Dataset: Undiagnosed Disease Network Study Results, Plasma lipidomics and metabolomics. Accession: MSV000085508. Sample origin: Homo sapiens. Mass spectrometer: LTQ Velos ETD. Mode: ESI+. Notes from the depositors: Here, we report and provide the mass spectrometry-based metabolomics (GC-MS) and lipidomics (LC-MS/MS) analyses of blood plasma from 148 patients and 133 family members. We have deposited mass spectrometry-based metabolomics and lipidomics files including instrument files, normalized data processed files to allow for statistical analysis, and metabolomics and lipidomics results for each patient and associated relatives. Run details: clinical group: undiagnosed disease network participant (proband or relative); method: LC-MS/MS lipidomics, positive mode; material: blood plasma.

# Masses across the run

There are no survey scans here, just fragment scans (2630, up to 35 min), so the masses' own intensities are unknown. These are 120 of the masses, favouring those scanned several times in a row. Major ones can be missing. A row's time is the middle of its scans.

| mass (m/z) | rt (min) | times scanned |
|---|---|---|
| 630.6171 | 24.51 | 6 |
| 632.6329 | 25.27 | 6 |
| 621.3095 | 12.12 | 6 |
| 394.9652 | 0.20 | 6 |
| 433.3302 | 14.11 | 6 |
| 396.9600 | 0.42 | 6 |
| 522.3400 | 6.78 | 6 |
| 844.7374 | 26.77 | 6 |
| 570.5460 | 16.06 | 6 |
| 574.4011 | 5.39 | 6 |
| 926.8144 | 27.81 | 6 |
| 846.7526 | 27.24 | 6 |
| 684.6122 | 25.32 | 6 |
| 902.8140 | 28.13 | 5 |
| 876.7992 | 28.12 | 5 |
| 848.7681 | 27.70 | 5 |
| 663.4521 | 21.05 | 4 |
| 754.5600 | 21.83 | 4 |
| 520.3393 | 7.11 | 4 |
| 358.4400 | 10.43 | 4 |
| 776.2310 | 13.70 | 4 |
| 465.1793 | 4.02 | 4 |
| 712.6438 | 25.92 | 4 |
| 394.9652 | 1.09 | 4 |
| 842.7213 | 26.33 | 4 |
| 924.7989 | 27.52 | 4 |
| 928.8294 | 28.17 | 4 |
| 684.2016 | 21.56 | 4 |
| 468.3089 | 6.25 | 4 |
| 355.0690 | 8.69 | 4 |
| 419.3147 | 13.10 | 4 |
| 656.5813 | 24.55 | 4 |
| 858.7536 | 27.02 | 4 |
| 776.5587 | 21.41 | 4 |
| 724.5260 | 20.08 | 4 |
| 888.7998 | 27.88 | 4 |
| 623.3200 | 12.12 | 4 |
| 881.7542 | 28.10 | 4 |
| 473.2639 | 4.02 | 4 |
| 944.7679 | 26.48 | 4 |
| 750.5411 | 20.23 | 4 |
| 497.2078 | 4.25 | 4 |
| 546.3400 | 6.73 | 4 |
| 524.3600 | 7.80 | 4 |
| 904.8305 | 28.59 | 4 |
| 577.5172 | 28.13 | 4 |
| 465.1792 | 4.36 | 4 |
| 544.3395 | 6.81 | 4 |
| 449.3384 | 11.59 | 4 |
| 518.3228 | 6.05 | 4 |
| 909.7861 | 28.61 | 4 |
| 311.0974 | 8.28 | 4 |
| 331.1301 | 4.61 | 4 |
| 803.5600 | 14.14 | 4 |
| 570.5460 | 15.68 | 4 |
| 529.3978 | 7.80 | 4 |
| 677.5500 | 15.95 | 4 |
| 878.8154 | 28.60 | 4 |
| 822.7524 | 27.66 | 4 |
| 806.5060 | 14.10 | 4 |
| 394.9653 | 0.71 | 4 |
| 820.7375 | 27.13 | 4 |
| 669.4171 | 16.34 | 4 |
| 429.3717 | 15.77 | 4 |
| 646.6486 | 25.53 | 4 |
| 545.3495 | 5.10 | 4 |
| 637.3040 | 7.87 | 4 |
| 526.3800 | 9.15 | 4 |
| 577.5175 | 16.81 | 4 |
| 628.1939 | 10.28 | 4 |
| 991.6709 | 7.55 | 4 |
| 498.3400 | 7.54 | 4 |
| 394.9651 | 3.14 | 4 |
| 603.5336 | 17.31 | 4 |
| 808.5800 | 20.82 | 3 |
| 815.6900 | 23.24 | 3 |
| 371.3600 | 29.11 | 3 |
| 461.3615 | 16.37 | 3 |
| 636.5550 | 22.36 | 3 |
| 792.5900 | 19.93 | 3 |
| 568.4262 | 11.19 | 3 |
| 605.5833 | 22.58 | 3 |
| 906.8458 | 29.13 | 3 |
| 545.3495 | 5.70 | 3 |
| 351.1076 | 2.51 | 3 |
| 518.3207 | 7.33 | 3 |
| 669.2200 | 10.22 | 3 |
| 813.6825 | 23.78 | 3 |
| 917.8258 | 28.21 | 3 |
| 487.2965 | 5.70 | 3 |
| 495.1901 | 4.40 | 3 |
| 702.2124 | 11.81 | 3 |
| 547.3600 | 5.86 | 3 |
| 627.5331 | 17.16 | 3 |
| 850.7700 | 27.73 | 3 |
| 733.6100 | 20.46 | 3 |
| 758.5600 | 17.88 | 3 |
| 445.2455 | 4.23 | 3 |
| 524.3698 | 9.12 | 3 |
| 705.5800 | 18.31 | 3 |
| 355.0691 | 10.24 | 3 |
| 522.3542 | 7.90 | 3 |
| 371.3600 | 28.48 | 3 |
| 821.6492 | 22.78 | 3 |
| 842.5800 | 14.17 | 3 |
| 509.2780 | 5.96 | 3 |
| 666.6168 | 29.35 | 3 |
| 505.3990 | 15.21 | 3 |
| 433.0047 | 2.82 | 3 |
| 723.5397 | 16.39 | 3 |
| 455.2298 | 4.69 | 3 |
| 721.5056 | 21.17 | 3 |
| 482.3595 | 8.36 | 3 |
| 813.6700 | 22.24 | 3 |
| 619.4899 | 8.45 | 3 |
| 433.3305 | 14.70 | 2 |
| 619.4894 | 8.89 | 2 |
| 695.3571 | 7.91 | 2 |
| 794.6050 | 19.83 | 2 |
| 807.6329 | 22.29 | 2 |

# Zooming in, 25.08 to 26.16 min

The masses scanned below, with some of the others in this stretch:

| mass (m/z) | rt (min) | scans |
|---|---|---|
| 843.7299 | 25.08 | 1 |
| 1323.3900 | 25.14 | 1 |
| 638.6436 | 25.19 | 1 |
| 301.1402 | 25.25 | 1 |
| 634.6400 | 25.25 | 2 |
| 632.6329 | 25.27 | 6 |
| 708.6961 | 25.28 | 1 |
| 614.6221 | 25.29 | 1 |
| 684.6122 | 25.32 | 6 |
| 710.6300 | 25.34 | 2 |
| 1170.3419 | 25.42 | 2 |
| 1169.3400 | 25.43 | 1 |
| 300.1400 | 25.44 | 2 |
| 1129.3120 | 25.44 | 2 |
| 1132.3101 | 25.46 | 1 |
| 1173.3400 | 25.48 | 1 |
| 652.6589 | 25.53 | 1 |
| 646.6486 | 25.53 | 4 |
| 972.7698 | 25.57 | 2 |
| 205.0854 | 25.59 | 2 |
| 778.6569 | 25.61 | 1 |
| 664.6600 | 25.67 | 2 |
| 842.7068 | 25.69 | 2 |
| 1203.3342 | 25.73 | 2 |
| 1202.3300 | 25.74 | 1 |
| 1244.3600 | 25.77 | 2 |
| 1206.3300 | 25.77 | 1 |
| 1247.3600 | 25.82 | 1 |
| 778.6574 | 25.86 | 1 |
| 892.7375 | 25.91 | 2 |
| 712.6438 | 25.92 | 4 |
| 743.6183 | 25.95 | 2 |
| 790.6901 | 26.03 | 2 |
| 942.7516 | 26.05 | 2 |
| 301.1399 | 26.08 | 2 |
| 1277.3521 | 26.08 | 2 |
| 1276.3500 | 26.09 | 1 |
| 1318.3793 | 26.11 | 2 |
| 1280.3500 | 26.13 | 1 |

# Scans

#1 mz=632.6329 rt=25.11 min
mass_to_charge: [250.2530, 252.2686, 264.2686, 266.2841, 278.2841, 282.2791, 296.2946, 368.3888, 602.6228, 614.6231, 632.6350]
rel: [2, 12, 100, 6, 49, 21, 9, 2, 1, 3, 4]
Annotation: Cer 42:1;O2, C42H83NO3, [M+H-H2O]+; ceramide by its class-specific fragments.
Peaks:
- 632.6350 = C42H82NO2+ precursor
- 296.2946 = C19H38NO+
- 282.2791 = C18H36NO+
- 278.2841 = C19H36N+
- 266.2841 = C18H36N+
- 264.2686 = C18H34N+
- 252.2686 = C17H34N+

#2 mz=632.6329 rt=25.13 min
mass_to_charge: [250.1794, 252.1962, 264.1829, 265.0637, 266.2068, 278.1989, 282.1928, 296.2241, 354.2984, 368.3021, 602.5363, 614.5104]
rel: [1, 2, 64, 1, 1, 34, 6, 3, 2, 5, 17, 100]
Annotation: Likely inorganic or metal-containing ion.

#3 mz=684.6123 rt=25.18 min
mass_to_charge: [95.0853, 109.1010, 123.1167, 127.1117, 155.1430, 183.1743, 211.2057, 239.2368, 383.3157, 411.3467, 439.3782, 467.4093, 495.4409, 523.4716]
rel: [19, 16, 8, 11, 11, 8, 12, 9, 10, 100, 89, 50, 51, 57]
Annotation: triacylglycerol; TG 38:0; C41H78O6; [M+NH4]+.
Peaks:
- 523.4716 = C33H63O4+
- 495.4409 = C31H59O4+
- 467.4093 = C29H55O4+
- 439.3782 = C27H51O4+
- 411.3467 = C25H47O4+
- 383.3157 = C23H43O4+
- 239.2368 = C16H31O+
- 211.2057 = C14H27O+
- 183.1743 = C12H23O+
- 155.1430 = C10H19O+
- 127.1117 = C8H15O+
- 123.1167 = C9H15+
- 109.1010 = C8H13+
- 95.0853 = C7H11+

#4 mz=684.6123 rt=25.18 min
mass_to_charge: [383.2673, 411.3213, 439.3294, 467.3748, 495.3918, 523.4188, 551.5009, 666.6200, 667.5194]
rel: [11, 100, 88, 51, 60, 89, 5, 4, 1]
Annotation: Best ion formula, uncertain: C41H82NO6+. Much of the strong signal is not assigned to this ion.

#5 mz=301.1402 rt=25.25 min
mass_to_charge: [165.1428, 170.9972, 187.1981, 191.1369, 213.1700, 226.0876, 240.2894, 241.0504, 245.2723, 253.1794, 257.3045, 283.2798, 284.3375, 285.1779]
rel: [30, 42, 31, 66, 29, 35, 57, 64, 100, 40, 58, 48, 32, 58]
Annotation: Ion formula C16H22NaO4+; adduct and structure open. This ion alone may not settle the call. Much of the strong signal is not assigned to this ion.

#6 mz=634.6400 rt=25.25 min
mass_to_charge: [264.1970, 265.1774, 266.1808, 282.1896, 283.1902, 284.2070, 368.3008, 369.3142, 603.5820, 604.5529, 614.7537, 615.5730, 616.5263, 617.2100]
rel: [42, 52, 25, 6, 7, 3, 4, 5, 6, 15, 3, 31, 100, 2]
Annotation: Best ion formula, uncertain: C42H82NO2+. The selected precursor is its M+2 isotope peak.

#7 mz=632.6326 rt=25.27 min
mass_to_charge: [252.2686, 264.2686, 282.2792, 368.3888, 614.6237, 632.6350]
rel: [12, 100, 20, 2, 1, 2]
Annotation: ceramide; Cer 18:1;O2/24:0; C42H83NO3; [M+H-H2O]+. Double-bond positions are not determined.
Peaks:
- 632.6350 = C42H82NO2+ precursor
- 282.2792 = C18H36NO+
- 264.2686 = C18H34N+
- 252.2686 = C17H34N+

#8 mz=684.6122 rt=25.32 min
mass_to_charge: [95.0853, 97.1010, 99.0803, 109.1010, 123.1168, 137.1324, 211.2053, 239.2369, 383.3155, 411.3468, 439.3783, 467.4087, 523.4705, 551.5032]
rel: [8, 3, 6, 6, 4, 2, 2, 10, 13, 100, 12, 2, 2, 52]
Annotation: [M+NH4]+ of TG 38:0, C41H78O6 (rule-based lipid annotation).
Peaks:
- 551.5032 = C35H67O4+
- 439.3783 = C27H51O4+
- 411.3468 = C25H47O4+
- 383.3155 = C23H43O4+
- 239.2369 = C16H31O+
- 123.1168 = C9H15+
- 109.1010 = C8H13+
- 99.0803 = C6H11O+
- 95.0853 = C7H11+

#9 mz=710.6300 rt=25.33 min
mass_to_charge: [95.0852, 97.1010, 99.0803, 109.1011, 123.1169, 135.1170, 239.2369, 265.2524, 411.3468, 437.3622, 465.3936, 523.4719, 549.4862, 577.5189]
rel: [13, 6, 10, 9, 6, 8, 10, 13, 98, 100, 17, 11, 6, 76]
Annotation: Lipid: TG 40:1 (C43H80O6, [M+NH4]+).
Peaks:
- 577.5189 = C37H69O4+
- 549.4862 = C35H65O4+
- 523.4719 = C33H63O4+
- 465.3936 = C29H53O4+
- 437.3622 = C27H49O4+
- 411.3468 = C25H47O4+
- 265.2524 = C18H33O+
- 239.2369 = C16H31O+
- 135.1170 = C10H15+
- 123.1169 = C9H15+
- 109.1011 = C8H13+
- 99.0803 = C6H11O+
- 97.1010 = C7H13+
- 95.0852 = C7H11+

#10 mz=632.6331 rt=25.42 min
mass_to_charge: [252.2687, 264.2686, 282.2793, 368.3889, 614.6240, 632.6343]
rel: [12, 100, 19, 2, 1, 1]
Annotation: ceramide; Cer 18:1;O2/24:0; C42H83NO3; [M+H-H2O]+.
Peaks:
- 632.6343 = C42H82NO2+ precursor
- 282.2793 = C18H36NO+
- 264.2686 = C18H34N+
- 252.2687 = C17H34N+

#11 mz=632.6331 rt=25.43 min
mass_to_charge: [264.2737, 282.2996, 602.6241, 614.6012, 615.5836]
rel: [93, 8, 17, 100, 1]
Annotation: Best ion formula, uncertain: C42H82NO2+. This scan alone may not settle the call.
Peaks:
- 614.6012 = C42H78O2+•
- 602.6241 = C41H80NO+ (CH2O lost)

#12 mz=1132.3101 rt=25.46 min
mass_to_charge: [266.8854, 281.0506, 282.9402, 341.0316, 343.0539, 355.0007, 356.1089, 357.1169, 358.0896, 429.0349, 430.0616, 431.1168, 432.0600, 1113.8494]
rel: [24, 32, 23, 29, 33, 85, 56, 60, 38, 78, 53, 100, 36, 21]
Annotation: Likely siloxane background ion. This scan alone may not settle the call.

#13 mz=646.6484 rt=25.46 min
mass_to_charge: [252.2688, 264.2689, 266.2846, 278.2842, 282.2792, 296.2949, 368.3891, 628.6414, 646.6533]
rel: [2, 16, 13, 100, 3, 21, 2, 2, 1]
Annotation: Ion formula C43H84NO2+; adduct and structure open.
Peaks:
- 646.6533 = C43H84NO2+ precursor
- 296.2949 = C19H38NO+
- 278.2842 = C19H36N+
- 266.2846 = C18H36N+
- 264.2689 = C18H34N+

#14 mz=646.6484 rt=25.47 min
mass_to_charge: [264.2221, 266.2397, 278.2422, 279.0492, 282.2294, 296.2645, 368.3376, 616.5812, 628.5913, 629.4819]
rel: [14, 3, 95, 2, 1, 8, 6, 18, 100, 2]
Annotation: Ion formula C43H84NO2+; adduct and structure open. This scan alone may not settle the call. Much of the strong signal is not assigned to this ion.

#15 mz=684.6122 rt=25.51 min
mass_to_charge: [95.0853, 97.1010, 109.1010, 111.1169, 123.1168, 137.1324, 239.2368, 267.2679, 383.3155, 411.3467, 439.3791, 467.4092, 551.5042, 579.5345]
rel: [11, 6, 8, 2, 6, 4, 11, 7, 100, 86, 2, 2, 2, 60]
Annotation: Ion C41H82NO6+, likely [M+NH4]+ of C41H78O6; structure open.
Peaks:
- 579.5345 = C37H71O4+
- 411.3467 = C25H47O4+
- 383.3155 = C23H43O4+
- 267.2679 = C18H35O+
- 239.2368 = C16H31O+
- 123.1168 = C9H15+
- 109.1010 = C8H13+
- 97.1010 = C7H13+
- 95.0853 = C7H11+

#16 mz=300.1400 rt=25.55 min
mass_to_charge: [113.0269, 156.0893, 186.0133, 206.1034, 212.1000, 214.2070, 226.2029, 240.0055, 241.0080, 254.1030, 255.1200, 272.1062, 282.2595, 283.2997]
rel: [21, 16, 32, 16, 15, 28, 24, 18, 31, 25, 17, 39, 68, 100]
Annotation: Precursor loses CH3NO to 255.1200.

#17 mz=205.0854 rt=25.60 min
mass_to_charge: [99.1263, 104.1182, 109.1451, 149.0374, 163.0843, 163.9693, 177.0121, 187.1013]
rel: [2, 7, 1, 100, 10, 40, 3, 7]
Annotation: Best ion formula, uncertain: C12H13O3+.

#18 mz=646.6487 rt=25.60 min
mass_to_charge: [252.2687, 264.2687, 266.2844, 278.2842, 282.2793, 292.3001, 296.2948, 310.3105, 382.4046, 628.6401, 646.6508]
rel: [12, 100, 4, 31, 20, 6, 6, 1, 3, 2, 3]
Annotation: Cer 43:1;O2, C43H85NO3, [M+H-H2O]+; ceramide by its class-specific fragments. Only the total of carbons and double bonds is known.
Peaks:
- 646.6508 = C43H84NO2+ precursor
- 296.2948 = C19H38NO+
- 292.3001 = C20H38N+
- 282.2793 = C18H36NO+
- 278.2842 = C19H36N+
- 264.2687 = C18H34N+
- 252.2687 = C17H34N+

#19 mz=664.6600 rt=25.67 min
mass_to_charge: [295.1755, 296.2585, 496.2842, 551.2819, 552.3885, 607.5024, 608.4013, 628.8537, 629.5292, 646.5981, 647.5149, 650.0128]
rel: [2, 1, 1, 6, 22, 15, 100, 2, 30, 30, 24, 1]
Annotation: Ion formula C43H86NO3+; adduct and structure open. This scan alone may not settle the call. Much of the strong signal is not assigned to this ion.

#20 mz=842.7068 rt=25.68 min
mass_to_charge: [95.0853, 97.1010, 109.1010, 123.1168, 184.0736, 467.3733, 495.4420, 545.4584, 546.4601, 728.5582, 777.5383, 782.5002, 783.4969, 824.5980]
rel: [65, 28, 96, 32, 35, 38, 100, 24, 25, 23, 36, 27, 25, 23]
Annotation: By mass alone: 123.1168 C9H15+, 109.1010 C8H13+, 97.1010 C7H13+, 95.0853 C7H11+.

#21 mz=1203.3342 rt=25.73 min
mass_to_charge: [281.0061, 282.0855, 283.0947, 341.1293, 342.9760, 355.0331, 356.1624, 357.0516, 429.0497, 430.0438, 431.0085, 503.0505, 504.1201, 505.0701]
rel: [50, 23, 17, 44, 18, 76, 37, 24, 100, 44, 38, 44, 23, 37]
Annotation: Likely siloxane background ion. This scan alone may not settle the call.

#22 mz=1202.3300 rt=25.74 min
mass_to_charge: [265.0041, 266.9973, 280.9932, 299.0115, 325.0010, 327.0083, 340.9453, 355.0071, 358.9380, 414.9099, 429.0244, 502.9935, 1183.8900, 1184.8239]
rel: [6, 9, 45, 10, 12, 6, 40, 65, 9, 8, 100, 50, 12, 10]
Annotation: Likely siloxane background ion. This scan alone may not settle the call.

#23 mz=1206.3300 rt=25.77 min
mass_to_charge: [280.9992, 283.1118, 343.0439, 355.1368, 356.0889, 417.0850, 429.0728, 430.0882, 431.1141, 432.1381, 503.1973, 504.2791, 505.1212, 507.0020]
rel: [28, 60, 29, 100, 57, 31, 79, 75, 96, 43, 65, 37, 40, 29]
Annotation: Likely siloxane background ion. This scan alone may not settle the call.

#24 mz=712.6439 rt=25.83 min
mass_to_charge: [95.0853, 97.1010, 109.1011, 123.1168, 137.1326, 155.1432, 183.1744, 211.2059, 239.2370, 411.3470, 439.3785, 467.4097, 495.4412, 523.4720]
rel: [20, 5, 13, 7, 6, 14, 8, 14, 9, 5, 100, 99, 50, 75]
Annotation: Level 3: TG 40:0 | C43H82O6 | [M+NH4]+.
Peaks:
- 523.4720 = C33H63O4+
- 495.4412 = C31H59O4+
- 467.4097 = C29H55O4+
- 439.3785 = C27H51O4+
- 411.3470 = C25H47O4+
- 239.2370 = C16H31O+
- 211.2059 = C14H27O+
- 183.1744 = C12H23O+
- 155.1432 = C10H19O+
- 137.1326 = C10H17+
- 123.1168 = C9H15+
- 109.1011 = C8H13+
- 97.1010 = C7H13+
- 95.0853 = C7H11+

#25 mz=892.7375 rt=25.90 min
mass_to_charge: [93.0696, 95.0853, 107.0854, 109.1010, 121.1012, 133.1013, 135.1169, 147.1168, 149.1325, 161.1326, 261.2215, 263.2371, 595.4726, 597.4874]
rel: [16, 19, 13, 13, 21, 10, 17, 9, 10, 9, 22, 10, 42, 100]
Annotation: Level 3: TG 54:8 | C57H94O6 | [M+NH4]+.
Peaks:
- 597.4874 = C39H65O4+
- 595.4726 = C39H63O4+
- 263.2371 = C18H31O+
- 261.2215 = C18H29O+
- 161.1326 = C12H17+
- 149.1325 = C11H17+
- 147.1168 = C11H15+
- 135.1169 = C10H15+
- 133.1013 = C10H13+
- 121.1012 = C9H13+
- 109.1010 = C8H13+
- 107.0854 = C8H11+
- 95.0853 = C7H11+
- 93.0696 = C7H9+

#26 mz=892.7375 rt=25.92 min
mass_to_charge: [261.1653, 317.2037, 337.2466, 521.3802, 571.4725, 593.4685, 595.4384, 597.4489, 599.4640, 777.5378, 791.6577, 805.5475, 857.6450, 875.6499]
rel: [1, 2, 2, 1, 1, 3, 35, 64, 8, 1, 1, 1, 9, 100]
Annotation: Best ion formula, uncertain: C57H98NO6+.

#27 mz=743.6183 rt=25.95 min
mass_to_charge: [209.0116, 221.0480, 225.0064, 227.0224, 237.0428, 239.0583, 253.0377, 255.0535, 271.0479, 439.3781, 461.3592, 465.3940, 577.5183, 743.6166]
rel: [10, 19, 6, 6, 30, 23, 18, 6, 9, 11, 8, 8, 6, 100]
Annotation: No confident match or formula.

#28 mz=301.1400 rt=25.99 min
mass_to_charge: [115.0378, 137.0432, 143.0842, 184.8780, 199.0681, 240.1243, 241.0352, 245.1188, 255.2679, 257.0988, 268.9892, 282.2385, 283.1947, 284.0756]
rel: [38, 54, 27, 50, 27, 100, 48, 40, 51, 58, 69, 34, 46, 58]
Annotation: Best ion formula, uncertain: C16H22NaO4+. This scan alone may not settle the call. Much of the strong signal is not assigned to this ion.

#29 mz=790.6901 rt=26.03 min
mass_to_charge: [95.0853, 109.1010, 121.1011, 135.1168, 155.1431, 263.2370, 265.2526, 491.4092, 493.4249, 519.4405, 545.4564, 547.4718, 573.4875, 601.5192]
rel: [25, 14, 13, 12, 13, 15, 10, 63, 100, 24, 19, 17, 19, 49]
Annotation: triacylglycerol; TG 46:3; C49H88O6; [M+NH4]+.
Peaks:
- 601.5192 = C39H69O4+
- 573.4875 = C37H65O4+
- 547.4718 = C35H63O4+
- 545.4564 = C35H61O4+
- 519.4405 = C33H59O4+
- 493.4249 = C31H57O4+
- 491.4092 = C31H55O4+
- 265.2526 = C18H33O+
- 263.2370 = C18H31O+
- 155.1431 = C10H19O+
- 135.1168 = C10H15+
- 121.1011 = C9H13+
- 109.1010 = C8H13+
- 95.0853 = C7H11+

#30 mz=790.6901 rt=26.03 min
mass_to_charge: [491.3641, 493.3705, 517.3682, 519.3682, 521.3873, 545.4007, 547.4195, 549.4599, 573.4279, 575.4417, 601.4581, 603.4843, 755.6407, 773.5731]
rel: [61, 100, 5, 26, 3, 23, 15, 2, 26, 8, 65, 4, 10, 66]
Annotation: Best ion formula, uncertain: C49H92NO6+. This scan alone may not settle the call. Much of the strong signal is not assigned to this ion.

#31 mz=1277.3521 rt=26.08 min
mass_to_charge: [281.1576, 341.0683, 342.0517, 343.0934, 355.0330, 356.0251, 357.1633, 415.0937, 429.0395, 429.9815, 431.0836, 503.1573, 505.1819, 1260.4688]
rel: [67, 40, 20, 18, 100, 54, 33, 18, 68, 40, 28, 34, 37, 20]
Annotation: Likely siloxane background ion. This scan alone may not settle the call.

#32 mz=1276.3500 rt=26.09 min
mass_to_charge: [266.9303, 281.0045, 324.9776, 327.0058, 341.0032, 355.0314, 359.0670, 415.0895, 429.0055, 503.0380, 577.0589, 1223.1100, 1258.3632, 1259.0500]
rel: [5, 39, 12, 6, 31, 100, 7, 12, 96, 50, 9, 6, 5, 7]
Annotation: Likely siloxane background ion. This scan alone may not settle the call.

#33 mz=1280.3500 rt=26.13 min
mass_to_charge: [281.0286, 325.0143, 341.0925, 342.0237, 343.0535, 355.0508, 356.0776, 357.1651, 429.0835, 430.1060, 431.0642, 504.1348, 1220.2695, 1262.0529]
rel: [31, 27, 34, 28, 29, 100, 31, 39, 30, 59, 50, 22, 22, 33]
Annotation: Likely siloxane background ion. This scan alone may not settle the call.

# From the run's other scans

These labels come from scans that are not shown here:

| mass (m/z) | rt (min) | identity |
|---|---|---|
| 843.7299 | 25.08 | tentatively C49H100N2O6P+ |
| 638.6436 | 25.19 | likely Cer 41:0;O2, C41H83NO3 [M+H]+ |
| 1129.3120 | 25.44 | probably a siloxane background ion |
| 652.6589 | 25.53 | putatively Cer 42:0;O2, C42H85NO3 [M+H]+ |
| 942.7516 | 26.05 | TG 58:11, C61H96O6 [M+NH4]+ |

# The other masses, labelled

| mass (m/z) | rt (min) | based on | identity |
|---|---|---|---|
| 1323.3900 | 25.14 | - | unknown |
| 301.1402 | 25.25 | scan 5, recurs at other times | probably C16H22NaO4+ (the spectrum may be mixed) (perhaps background, or a peak's tail) |
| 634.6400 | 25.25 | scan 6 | perhaps an isotope peak of C42H82NO2+ |
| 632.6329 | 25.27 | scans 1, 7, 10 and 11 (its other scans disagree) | Cer 42:1;O2, C42H83NO3 [M+H-H2O]+ |
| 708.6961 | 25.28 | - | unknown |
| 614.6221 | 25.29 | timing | probably [M+H-2H2O]+ of the molecule that gives 632.6329 (Cer 42:1;O2) |
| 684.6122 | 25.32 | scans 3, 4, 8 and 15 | TG 38:0, C41H78O6 [M+NH4]+ |
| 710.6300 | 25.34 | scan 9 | TG 40:1, C43H80O6 [M+NH4]+ |
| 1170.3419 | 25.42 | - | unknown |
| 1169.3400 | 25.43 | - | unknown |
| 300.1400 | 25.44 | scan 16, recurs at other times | unknown (perhaps background, or a peak's tail) |
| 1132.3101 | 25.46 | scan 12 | probably a siloxane background ion |
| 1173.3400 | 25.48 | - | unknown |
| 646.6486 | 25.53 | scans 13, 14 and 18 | Cer 43:1;O2, C43H85NO3 [M+H-H2O]+ |
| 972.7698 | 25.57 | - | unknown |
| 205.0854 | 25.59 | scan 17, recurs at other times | tentatively C12H13O3+ (perhaps background, or a peak's tail) |
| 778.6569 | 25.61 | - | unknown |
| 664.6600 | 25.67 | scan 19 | probably C43H86NO3+ (the spectrum may be mixed) |
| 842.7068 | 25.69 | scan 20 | unknown |
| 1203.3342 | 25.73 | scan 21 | probably a siloxane background ion |
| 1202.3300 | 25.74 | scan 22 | probably a siloxane background ion |
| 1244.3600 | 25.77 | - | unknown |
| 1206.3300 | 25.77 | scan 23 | probably a siloxane background ion |
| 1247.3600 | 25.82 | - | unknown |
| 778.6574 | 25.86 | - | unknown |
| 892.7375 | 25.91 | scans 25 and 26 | TG 54:8, C57H94O6 [M+NH4]+ |
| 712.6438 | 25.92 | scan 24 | TG 40:0, C43H82O6 [M+NH4]+ |
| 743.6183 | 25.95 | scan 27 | unknown |
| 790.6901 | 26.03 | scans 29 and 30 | TG 46:3, C49H88O6 [M+NH4]+ |
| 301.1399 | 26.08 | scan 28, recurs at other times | tentatively C16H22NaO4+ (the spectrum may be mixed) (perhaps background, or a peak's tail) |
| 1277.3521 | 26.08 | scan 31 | probably a siloxane background ion |
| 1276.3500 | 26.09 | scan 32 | probably a siloxane background ion |
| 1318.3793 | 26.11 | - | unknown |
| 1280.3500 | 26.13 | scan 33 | probably a siloxane background ion |

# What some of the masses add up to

- At 25.27 min, 2 masses probably come from one molecule, Cer 42:1;O2 (C42H83NO3): 632.6329 [M+H-H2O]+ and 614.6221 [M+H-2H2O]+.